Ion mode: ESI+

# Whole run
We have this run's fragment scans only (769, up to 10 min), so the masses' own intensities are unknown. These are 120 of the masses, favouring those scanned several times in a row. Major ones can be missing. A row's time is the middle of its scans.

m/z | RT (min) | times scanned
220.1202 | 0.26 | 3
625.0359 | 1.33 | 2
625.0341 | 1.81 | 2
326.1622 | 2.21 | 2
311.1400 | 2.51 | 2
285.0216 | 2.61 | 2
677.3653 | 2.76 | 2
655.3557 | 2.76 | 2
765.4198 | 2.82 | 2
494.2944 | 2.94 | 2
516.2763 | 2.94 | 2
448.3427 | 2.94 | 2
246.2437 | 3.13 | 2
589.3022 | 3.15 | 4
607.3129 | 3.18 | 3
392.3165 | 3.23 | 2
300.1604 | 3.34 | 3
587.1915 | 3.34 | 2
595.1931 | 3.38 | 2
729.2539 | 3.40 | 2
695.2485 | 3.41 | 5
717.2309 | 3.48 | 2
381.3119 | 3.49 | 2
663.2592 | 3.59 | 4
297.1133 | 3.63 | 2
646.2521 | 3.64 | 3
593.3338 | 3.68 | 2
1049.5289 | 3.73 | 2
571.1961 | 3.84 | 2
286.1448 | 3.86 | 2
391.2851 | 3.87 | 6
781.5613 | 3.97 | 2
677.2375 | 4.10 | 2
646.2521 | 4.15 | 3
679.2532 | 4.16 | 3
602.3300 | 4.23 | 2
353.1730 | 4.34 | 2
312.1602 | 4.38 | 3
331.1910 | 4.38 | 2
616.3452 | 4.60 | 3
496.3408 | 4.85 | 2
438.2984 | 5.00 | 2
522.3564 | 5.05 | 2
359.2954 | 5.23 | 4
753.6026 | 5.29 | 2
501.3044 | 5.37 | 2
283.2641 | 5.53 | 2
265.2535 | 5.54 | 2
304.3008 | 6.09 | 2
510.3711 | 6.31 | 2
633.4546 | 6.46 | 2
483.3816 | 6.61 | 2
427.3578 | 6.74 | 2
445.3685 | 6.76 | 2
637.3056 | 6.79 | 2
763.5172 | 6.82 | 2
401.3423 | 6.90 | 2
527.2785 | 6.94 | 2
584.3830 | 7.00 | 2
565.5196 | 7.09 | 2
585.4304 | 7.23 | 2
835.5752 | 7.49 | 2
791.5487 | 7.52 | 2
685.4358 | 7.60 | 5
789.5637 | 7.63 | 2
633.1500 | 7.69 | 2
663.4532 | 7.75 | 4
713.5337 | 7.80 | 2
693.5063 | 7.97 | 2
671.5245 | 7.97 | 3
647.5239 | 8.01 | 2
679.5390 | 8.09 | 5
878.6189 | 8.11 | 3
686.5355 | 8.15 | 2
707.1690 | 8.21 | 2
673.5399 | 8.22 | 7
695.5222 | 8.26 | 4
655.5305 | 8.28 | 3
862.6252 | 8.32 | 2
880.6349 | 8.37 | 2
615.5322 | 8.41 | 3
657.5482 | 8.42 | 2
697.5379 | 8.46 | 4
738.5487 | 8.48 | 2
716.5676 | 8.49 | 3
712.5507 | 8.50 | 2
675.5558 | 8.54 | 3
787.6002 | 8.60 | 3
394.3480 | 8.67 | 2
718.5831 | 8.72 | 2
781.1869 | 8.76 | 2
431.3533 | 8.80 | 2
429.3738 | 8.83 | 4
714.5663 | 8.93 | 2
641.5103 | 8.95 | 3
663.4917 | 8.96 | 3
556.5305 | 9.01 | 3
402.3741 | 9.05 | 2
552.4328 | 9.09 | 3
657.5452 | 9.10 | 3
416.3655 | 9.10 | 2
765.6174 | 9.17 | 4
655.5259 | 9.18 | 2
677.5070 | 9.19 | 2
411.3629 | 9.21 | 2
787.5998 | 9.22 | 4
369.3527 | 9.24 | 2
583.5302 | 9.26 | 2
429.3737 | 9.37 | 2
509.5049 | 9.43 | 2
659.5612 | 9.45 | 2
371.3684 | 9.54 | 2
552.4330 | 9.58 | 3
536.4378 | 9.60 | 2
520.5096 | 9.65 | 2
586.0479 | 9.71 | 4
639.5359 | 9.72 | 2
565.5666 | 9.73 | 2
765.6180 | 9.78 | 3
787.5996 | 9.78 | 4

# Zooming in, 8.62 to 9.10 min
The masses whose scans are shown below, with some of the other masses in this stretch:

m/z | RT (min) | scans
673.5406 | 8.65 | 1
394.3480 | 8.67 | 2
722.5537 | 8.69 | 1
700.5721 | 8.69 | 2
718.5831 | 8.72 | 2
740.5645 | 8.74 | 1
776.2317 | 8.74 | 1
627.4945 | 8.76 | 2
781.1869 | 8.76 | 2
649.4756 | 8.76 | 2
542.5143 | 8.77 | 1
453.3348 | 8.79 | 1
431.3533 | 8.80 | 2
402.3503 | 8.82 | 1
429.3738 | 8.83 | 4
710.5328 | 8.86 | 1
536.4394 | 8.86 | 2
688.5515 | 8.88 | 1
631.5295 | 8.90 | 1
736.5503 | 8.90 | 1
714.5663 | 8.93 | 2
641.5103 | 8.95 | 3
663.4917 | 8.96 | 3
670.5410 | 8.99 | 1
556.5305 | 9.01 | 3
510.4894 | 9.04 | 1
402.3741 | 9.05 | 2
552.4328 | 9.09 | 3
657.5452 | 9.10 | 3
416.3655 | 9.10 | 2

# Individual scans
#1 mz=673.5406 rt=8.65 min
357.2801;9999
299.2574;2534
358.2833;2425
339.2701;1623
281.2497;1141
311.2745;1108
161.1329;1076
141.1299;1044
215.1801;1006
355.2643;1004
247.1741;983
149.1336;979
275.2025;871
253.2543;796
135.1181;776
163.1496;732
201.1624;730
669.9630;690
[M+H]+ of C42H72O6; a weak lead is CCCCCCCCC=CCCCCCCCC(=O)OC1CCC2(C)C(C1)CC(O)C1C2CC(O)C2(C)C(C(C)CCC(=O)O)CCC12 or something close to it.
Annotated peaks:
- m/z 135.1181 C10H15+
- m/z 149.1336 C11H17+
- m/z 161.1329 C12H17+
- m/z 163.1496 C12H19+
- m/z 215.1801 C16H23+
- m/z 253.2543 C17H33O+
- m/z 275.2025 C18H27O2+
- m/z 281.2497 C18H33O2+
- m/z 311.2745 C23H35+
- m/z 339.2701 C24H35O+
- m/z 355.2643 C24H35O2+
- m/z 357.2801 C24H37O2+

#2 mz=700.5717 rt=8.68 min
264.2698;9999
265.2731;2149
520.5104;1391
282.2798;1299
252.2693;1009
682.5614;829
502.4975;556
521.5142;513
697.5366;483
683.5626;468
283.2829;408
[M+H]+ of HexCer 18:1;O2/16:0, C40H77NO8 (rule-based lipid annotation). Double-bond positions are not determined.
Annotated peaks:
- m/z 252.2693 C17H34N+
- m/z 264.2698 C18H34N+
- m/z 282.2798 C18H36NO+
- m/z 520.5104 C34H66NO2+

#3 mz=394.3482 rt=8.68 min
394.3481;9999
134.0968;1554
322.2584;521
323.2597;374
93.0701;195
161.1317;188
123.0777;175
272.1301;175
[M+H]+ of C28H43N, probably DODPA, CC(C)(C)CC(C)(C)c1ccc(Nc2ccc(C(C)(C)CC(C)(C)C)cc2)cc1. Likely class: Benzene and substituted derivatives. A better scan would help confirm this.
Possible structures for C28H43N [M+H]+ (probability):
- DODPA, CC(C)(C)CC(C)(C)c1ccc(Nc2ccc(C(C)(C)CC(C)(C)C)cc2)cc1 (0.72)
- CCC(C)CC(C)(C)c1ccc(Nc2ccc(C(C)(C)CC(C)(C)C)cc2)cc1 (0.07)
- none of these (0.21)
Annotated peaks:
- m/z 93.0701 C7H9+
- m/z 134.0968 C9H12N+
- m/z 394.3481 precursor

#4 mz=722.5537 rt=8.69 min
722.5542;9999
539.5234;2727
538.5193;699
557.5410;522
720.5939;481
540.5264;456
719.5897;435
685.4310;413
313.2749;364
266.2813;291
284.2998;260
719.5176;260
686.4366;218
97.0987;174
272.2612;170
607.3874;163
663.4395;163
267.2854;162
Comes out with scan 2, and together they fit one molecule, C40H77NO8, as [M+H]+ there and [M+Na]+ here. Probably HexCer 34:1;O2, C40H77NO8, as [M+Na]+. This ion alone may not settle the call.
Annotated peaks:
- m/z 272.2612 C16H34NO2+
- m/z 313.2749 C19H37O3+
- m/z 539.5234 C38H67O+
- m/z 722.5542 precursor

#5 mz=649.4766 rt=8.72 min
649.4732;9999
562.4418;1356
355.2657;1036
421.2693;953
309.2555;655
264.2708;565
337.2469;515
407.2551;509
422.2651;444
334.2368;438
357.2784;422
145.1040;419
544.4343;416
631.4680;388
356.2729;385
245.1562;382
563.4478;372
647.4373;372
Neutral losses: H2O to 631.4680.

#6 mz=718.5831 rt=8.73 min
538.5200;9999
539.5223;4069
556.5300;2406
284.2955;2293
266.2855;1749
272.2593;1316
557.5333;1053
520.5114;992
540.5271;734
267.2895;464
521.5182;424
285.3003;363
Probably HexCer 34:0;O3, C40H79NO9, as [M+H]+.
Annotated peaks:
- m/z 266.2855 C18H36N+
- m/z 272.2593 C16H34NO2+
- m/z 284.2955 C18H38NO+
- m/z 520.5114 C34H66NO2+
- m/z 538.5200 C34H68NO3+

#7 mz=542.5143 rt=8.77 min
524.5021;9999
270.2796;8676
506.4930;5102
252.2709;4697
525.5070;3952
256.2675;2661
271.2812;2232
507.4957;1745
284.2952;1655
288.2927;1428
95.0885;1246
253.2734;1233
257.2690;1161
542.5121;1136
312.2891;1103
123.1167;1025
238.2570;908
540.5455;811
Composition C33H68NO4+; not identified further. A better scan would help confirm this.

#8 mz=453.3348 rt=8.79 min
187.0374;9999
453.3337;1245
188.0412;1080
Tentative composition C28H46NaO3+.
Possible structures for C28H46O3 [M+Na]+ (probability):
- Cc1c(O)cc2c(c1C=O)OC(C)(CCCC(C)CCCC(C)CCCC(C)C)CC2 (0.11)
- Cc1cc(O)c(C=O)c2c1OC(C)(CCCC(C)CCCC(C)CCCC(C)C)CC2 (0.10)
- CC(=O)c1c(O)ccc2c1OC(C)(CCCC(C)CCCC(C)CCCC(C)C)CC2 (0.06)
- CC(=O)c1cc2c(cc1O)OC(C)(CCCC(C)CCCC(C)CCCC(C)C)CC2 (0.04)
- none of these (0.69)
Annotated peaks:
- m/z 187.0374 C9H8NaO3+
- m/z 453.3337 precursor

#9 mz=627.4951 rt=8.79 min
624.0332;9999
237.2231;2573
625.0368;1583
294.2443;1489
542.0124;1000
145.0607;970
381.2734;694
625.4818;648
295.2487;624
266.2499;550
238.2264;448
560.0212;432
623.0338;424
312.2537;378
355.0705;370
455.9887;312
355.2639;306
Tentative composition C35H67N2O7+. Some main peaks are unassigned, so the spectrum may be mixed.

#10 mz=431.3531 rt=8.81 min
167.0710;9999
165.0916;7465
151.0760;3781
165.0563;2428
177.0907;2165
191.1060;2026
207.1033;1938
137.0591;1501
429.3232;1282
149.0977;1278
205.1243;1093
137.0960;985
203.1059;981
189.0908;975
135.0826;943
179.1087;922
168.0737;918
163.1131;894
Tentative composition C28H47O3+.
Possible structures for C28H46O3 [M+H]+ (probability):
- CC1=C(C)C2=C(CCC(C)(CCCC(C)CCCC(C)CCCC(C)C)O2)C(=O)C1=O (0.11)
- CC(=CCC1=C(O)C(C)=C(C)C(=O)C1=O)CCCC(C)CCCC(C)CCCC(C)C (0.06)
- Cc1c(O)cc2c(c1C)OC(C)(CCCC(C)CCCC(C)CCCC(C)C)CC2=O (0.05)
- Cc1c(O)cc2c(c1C=O)OC(C)(CCCC(C)CCCC(C)CCCC(C)C)CC2 (0.03)
- none of these (0.75)
Annotated peaks:
- m/z 137.0960 C9H13O+
- m/z 149.0977 C10H13O+
- m/z 151.0760 C9H11O2+
- m/z 163.1131 C11H15O+
- m/z 165.0563 C9H9O3+
- m/z 165.0916 C10H13O2+
- m/z 167.0710 C9H11O3+
- m/z 179.1087 C11H15O2+
- m/z 205.1243 C13H17O2+
- m/z 207.1033 C12H15O3+

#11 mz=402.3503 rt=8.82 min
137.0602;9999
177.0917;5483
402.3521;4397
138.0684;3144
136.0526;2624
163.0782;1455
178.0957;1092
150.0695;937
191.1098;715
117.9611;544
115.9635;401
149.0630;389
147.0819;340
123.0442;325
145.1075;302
Candidate ion formulas, none certain: C23H49NO2P+ 0.19.

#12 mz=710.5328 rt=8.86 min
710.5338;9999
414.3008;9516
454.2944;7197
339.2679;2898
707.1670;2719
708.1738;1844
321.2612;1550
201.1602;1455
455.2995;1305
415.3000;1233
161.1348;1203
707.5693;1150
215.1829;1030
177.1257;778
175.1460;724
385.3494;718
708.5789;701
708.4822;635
Ion C42H73NNaO6+, likely [M+Na]+ of C42H73NO6; structure open. Likely class: Steroids and steroid derivatives.
Possible structures for C42H73NO6 [M+Na]+ (probability):
- CCCCCCCCCCCCCCCC(=O)OC1CCC2(C)C(CCC3C2CC(O)C2(C)C(C(C)CCC(=O)NCC(=O)O)CCC32)C1 (0.24)
- CCCCCCCCCCCCCCCC(=O)OC1CCC2(C)C(C1)CC(O)C1C2CCC2(C)C(C(C)CCC(=O)NCC(=O)O)CCC12 (in silico) (0.08)
- CCCCCCCCCCCCCCCC(=O)OC1CC2CC(O)CCC2(C)C2CCC3(C)C(C(C)CCC(=O)NCC(=O)O)CCC3C12 (in silico) (0.04)
- none of these (0.64)
Annotated peaks:
- m/z 177.1257 C10H18NaO+
- m/z 321.2612 C24H33+
- m/z 339.2679 C22H36NaO+
- m/z 385.3494 C27H45O+
- m/z 454.2944 C26H41NNaO4+
- m/z 710.5338 precursor

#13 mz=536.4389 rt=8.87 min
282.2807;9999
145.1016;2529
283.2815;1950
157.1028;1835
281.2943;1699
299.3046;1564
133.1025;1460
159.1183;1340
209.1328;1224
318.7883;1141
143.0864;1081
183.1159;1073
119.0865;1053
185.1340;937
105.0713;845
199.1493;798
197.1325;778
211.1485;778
By mass alone: 159.1183 C12H15+, 157.1028 C12H13+, 145.1016 C11H13+, 143.0864 C11H11+, 133.1025 C10H13+, 119.0865 C9H11+, 105.0713 C8H9+.

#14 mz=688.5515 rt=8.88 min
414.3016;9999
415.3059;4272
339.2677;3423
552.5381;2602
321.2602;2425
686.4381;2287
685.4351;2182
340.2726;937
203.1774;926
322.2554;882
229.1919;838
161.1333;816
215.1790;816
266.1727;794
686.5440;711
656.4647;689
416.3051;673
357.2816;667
Appears at about the same time as scan 12, and together they fit one molecule, C42H73NO6, as [M+Na]+ there and [M+H]+ here. [M+H]+ of C42H73NO6; a weak lead is CCCCCCCCCCCCCCCC(=O)OC1CCC2(C)C(CCC3C2CC(O)C2(C)C(C(C)CCC(=O)NCC(=O)O)CCC32)C1 or something close to it. Likely class: Steroids and steroid derivatives.
Possible structures for C42H73NO6 [M+H]+ (probability):
- CCCCCCCCCCCCCCCC(=O)OC1CCC2(C)C(CCC3C2CC(O)C2(C)C(C(C)CCC(=O)NCC(=O)O)CCC32)C1 (0.25)
- none of these (0.75)
Annotated peaks:
- m/z 161.1333 C12H17+
- m/z 321.2602 C24H33+
- m/z 322.2554 C23H32N+
- m/z 357.2816 C24H37O2+
- m/z 414.3016 C26H40NO3+
- m/z 552.5381 C35H70NO3+

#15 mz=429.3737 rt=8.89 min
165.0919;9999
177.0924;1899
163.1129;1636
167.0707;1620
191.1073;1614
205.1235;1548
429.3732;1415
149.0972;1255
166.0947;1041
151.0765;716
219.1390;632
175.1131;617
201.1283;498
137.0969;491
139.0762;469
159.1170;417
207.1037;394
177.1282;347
Tentative composition C29H49O2+.
Annotated peaks:
- m/z 137.0969 C9H13O+
- m/z 139.0762 C8H11O2+
- m/z 149.0972 C10H13O+
- m/z 151.0765 C9H11O2+
- m/z 159.1170 C12H15+
- m/z 163.1129 C11H15O+
- m/z 165.0919 C10H13O2+
- m/z 175.1131 C12H15O+
- m/z 177.0924 C11H13O2+
- m/z 191.1073 C12H15O2+
- m/z 201.1283 C14H17O+
- m/z 205.1235 C13H17O2+
- m/z 219.1390 C14H19O2+
- m/z 429.3732 precursor

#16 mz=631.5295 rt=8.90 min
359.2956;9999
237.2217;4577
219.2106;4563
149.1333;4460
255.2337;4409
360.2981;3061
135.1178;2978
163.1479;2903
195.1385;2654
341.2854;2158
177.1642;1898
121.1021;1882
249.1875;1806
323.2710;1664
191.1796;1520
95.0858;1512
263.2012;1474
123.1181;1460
Ion C40H71O5+, likely [M+H]+ of C40H70O5; structure open.
Possible structures for C40H70O5 [M+H]+ (probability):
- CC(CCC(=O)O)C1CCC2C3CCC4CC(OC(=O)CCCCCCCCCCCCCCCO)CCC4(C)C3CCC12C (in silico) (0.07)
- CCCCCCCCCCCCCC(CC(=O)O)OC(=O)CCC(C)C1CCC2C3CCC4CC(O)CCC4(C)C3CCC12C (in silico) (0.03)
- none of these (0.90)
Annotated peaks:
- m/z 95.0858 C7H11+
- m/z 121.1021 C9H13+
- m/z 123.1181 C9H15+
- m/z 135.1178 C10H15+
- m/z 149.1333 C11H17+
- m/z 177.1642 C13H21+
- m/z 191.1796 C14H23+
- m/z 195.1385 C12H19O2+
- m/z 237.2217 C16H29O+
- m/z 249.1875 C16H25O2+
- m/z 255.2337 C16H31O2+
- m/z 263.2012 C17H27O2+
- m/z 341.2854 C24H37O+
- m/z 359.2956 C24H39O2+

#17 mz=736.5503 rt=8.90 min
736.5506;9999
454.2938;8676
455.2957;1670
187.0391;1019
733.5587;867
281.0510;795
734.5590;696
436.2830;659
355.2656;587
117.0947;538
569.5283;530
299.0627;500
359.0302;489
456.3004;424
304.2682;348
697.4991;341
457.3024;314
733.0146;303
Ion C44H75NNaO6+, likely [M+Na]+ of C44H75NO6; structure open.
Possible structures for C44H75NO6 [M+Na]+ (probability):
- CCCCCCCCC=CCCCCCCCC(=O)OC1CCC2(C)C(CCC3C2CC(O)C2(C)C(C(C)CCC(=O)NCC(=O)O)CCC32)C1 (in silico) (0.08)
- CCCCCCCCC=CCCCCCCCC(=O)OC1CC2C(CCC3CC(O)CCC32C)C2CCC(C(C)CCC(=O)NCC(=O)O)C12C (in silico) (0.05)
- CCCCCCCCC=CCCCCCCCC(=O)OC1CC2CC(O)CCC2(C)C2CCC3(C)C(C(C)CCC(=O)NCC(=O)O)CCC3C12 (in silico) (0.03)
- none of these (0.84)
Annotated peaks:
- m/z 187.0391 C11H7O3+
- m/z 355.2656 C24H35O2+
- m/z 436.2830 C26H39NNaO3+
- m/z 454.2938 C26H41NNaO4+
- m/z 569.5283 C37H70NaO2+
- m/z 736.5506 precursor

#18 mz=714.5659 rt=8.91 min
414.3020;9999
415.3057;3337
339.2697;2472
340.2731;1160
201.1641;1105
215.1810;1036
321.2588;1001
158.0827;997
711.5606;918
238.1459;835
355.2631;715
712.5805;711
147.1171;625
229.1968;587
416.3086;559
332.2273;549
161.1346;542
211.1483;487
Comes out with scan 17, and the two masses fit one molecule, C44H75NO6, as [M+Na]+ there and [M+H]+ here. That would make the ion C44H76NO6+.
Possible structures for C44H75NO6 [M+H]+ (probability):
- CCCCCCCCC=CCCCCCCCC(=O)OC1CCC2(C)C(CCC3C2CC(O)C2(C)C(C(C)CCC(=O)NCC(=O)O)CCC32)C1 (in silico) (0.14)
- none of these (0.86)
Annotated peaks:
- m/z 147.1171 C11H15+
- m/z 158.0827 C7H12NO3+
- m/z 201.1641 C15H21+
- m/z 211.1483 C16H19+
- m/z 215.1810 C16H23+
- m/z 229.1968 C17H25+
- m/z 238.1459 C13H20NO3+
- m/z 321.2588 C24H33+
- m/z 339.2697 C24H35O+
- m/z 414.3020 C26H40NO3+

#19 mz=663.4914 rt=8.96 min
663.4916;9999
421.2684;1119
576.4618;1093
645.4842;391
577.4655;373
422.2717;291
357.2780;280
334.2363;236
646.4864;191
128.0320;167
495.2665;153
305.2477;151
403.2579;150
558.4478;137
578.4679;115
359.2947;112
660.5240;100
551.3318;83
[M+Na]+ of C36H68N2O7; a weak lead is Topostin D (D640), CCCCCCCCCCCCCC(CC(=O)NCC(=O)NC(CO)C(=O)O)OC(=O)CCCCCCCCCCCC(C)C or something close to it.
Annotated peaks:
- m/z 128.0320 C3H7NNaO3+
- m/z 334.2363 C18H33NNaO3+
- m/z 403.2579 C21H36N2NaO4+
- m/z 421.2684 C21H38N2NaO5+
- m/z 576.4618 C33H63NNaO5+
- m/z 645.4842 C36H66N2NaO6+
- m/z 663.4916 precursor

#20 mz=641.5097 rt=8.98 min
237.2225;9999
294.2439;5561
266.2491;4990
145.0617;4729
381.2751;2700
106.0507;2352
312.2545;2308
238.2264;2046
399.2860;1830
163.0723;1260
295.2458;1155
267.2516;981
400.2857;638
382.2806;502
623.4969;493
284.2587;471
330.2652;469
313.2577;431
Comes out with scan 19, and the two masses fit one molecule, C36H68N2O7, as [M+Na]+ there and [M+H]+ here. So this ion is probably C36H69N2O7+.
Possible structures for C36H68N2O7 [M+H]+ (probability):
- Topostin D (D640), CCCCCCCCCCCCCC(CC(=O)NCC(=O)NC(CO)C(=O)O)OC(=O)CCCCCCCCCCCC(C)C (0.21)
- CC(C)CCCCCCCCCCCC(=O)OC(CCCCCCCCCCC(C)C)CC(=O)NCC(=O)NC(CO)C(=O)O (0.20)
- NAGlySer 15:0/16:0, CCCCCCCCCCCCCCC(=O)OC(CCCCCCCC)CCCCCCC(=O)NCC(=O)NC(CO)C(=O)O (0.13)
- none of these (0.46)
Annotated peaks:
- m/z 106.0507 C3H8NO3+
- m/z 145.0617 C5H9N2O3+
- m/z 163.0723 C5H11N2O4+
- m/z 237.2225 C16H29O+
- m/z 266.2491 C17H32NO+
- m/z 284.2587 C17H34NO2+
- m/z 294.2439 C18H32NO2+
- m/z 312.2545 C18H34NO3+
- m/z 330.2652 C18H36NO4+
- m/z 381.2751 C21H37N2O4+
- m/z 399.2860 C21H39N2O5+

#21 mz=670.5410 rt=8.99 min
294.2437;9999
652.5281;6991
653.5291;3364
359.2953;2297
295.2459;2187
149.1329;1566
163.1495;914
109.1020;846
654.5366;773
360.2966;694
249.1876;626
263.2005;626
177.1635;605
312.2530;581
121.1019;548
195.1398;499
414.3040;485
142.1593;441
By mass alone: 163.1495 C12H19+, 149.1329 C11H17+, 121.1019 C9H13+, 109.1020 C8H13+.

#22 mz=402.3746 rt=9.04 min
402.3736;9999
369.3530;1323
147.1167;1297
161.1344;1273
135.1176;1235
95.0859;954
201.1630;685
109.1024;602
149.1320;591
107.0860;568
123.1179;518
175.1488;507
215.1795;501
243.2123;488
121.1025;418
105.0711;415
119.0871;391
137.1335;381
Ion C27H48NO+, likely [M+H]+ of C27H47NO; structure open. Likely class: Steroids and steroid derivatives.
Possible structures for C27H47NO [M+H]+ (probability):
- CC(C)CCCC(C)C1CCC2C3CC=C4CC(NO)CCC4(C)C3CCC12C (0.28)
- CNC(C)CCCC(C)C1CCC2C3CC=C4CC(O)CCC4(C)C3CCC12C (0.06)
- CC(C)CCCC(C)C1CCC2C3CC=C4CC(ON)CCC4(C)C3CCC12C (0.05)
- CC(C)CCCC(C)C1CCC2C3CC(=NO)C4CCCCC4(C)C3CCC12C (0.04)
- none of these (0.57)
Annotated peaks:
- m/z 95.0859 C7H11+
- m/z 105.0711 C8H9+
- m/z 107.0860 C8H11+
- m/z 109.1024 C8H13+
- m/z 119.0871 C9H11+
- m/z 121.1025 C9H13+
- m/z 123.1179 C9H15+
- m/z 135.1176 C10H15+
- m/z 137.1335 C10H17+
- m/z 147.1167 C11H15+
- m/z 175.1488 C13H19+
- m/z 243.2123 C18H27+
- m/z 402.3736 precursor

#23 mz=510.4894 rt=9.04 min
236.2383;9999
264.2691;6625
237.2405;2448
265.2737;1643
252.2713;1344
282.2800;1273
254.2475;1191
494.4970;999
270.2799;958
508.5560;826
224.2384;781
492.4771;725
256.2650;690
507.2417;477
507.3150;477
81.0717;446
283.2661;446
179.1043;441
ceramide; Cer 32:1;O2; C32H63NO3; [M+H]+.
Annotated peaks:
- m/z 224.2384 C15H30N+
- m/z 236.2383 C16H30N+
- m/z 252.2713 C17H34N+
- m/z 256.2650 C16H34NO+
- m/z 264.2691 C18H34N+
- m/z 270.2799 C17H36NO+
- m/z 282.2800 C18H36NO+
- m/z 283.2661 C18H35O2+

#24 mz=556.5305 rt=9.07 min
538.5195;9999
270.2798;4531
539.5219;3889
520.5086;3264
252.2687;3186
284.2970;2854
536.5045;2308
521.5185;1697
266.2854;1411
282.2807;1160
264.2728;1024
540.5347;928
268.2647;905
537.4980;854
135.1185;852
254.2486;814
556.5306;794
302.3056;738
Ion C34H70NO4+, likely [M+H]+ of C34H69NO4; structure open. Likely class: Sphingolipids.
Annotated peaks:
- m/z 135.1185 C10H15+
- m/z 252.2687 C17H34N+
- m/z 254.2486 C16H32NO+
- m/z 266.2854 C18H36N+
- m/z 268.2647 C17H34NO+
- m/z 270.2798 C17H36NO+
- m/z 282.2807 C18H36NO+
- m/z 284.2970 C18H38NO+
- m/z 302.3056 C18H40NO2+
- m/z 538.5195 C34H68NO3+
- m/z 556.5306 precursor

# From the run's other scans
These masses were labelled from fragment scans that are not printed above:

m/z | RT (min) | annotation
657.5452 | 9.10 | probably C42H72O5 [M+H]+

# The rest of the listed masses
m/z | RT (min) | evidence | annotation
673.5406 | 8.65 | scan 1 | tentatively CCCCCCCCC=CCCCCCCCC(=O)OC1CCC2(C)C(C1)CC(O)C1C2CC(O)C2(C)C(C(C)CCC(=O)O)CCC12 or an isomer, C42H72O6 [M+H]+
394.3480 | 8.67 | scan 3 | likely DODPA, C28H43N [M+H]+, usually a lab contaminant
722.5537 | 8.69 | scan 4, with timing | probably [M+Na]+ of the molecule that gives 700.5721 (HexCer 18:1;O2/16:0)
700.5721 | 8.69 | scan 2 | HexCer 18:1;O2/16:0, C40H77NO8 [M+H]+
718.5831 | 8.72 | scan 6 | likely HexCer 34:0;O3, C40H79NO9 [M+H]+
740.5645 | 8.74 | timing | probably [M+Na]+ of the molecule that gives 718.5831 (likely HexCer 34:0;O3)
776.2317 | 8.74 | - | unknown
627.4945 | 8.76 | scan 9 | tentatively C35H67N2O7+ (the spectrum may be mixed)
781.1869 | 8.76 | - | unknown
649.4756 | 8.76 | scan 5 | unknown
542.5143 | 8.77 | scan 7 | probably C33H68NO4+
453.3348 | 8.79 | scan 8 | tentatively C28H46NaO3+
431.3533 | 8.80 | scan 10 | tentatively C28H47O3+
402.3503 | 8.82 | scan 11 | unknown
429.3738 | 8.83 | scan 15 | tentatively C29H49O2+
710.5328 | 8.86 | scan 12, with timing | probably [M+Na]+ of the molecule that gives 688.5515 (C42H73NO6)
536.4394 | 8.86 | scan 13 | unknown
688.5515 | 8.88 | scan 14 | tentatively CCCCCCCCCCCCCCCC(=O)OC1CCC2(C)C(CCC3C2CC(O)C2(C)C(C(C)CCC(=O)NCC(=O)O)CCC32)C1 or an isomer, C42H73NO6 [M+H]+
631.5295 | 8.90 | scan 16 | probably C40H70O5 [M+H]+
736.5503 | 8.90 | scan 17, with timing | probably [M+Na]+ of the molecule that gives 714.5663 (C44H75NO6)
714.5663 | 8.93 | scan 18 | probably C44H75NO6 [M+H]+
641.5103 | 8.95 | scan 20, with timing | probably [M+H]+ of the molecule that gives 663.4917 (tentatively Topostin D (D640) or an isomer)
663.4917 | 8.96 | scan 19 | tentatively Topostin D (D640) or an isomer, C36H68N2O7 [M+Na]+
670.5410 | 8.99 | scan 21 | unknown
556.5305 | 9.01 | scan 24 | probably C34H69NO4 [M+H]+
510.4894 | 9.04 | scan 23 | Cer 32:1;O2, C32H63NO3 [M+H]+
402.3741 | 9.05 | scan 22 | probably C27H47NO [M+H]+
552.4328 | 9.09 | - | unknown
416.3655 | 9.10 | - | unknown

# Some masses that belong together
- At 8.69 min, 2 masses probably come from one molecule, HexCer 18:1;O2/16:0 (C40H77NO8): 700.5721 [M+H]+ and 722.5537 [M+Na]+.
- At 8.72 min, 2 masses probably come from one molecule, likely HexCer 34:0;O3 (C40H79NO9): 718.5831 [M+H]+ and 740.5645 [M+Na]+.
- At 8.88 min, 2 masses probably come from one molecule, tentatively CCCCCCCCCCCCCCCC(=O)OC1CCC2(C)C(CCC3C2CC(O)C2(C)C(C(C)CCC(=O)NCC(=O)O)CCC32)C1 or an isomer (C42H73NO6): 688.5515 [M+H]+ and 710.5328 [M+Na]+.
- At 8.93 min, 2 masses probably come from one molecule, C44H75NO6: 714.5663 [M+H]+ and 736.5503 [M+Na]+.
- At 8.96 min, 2 masses probably come from one molecule, tentatively Topostin D (D640) or an isomer (C36H68N2O7): 663.4917 [M+Na]+ and 641.5103 [M+H]+.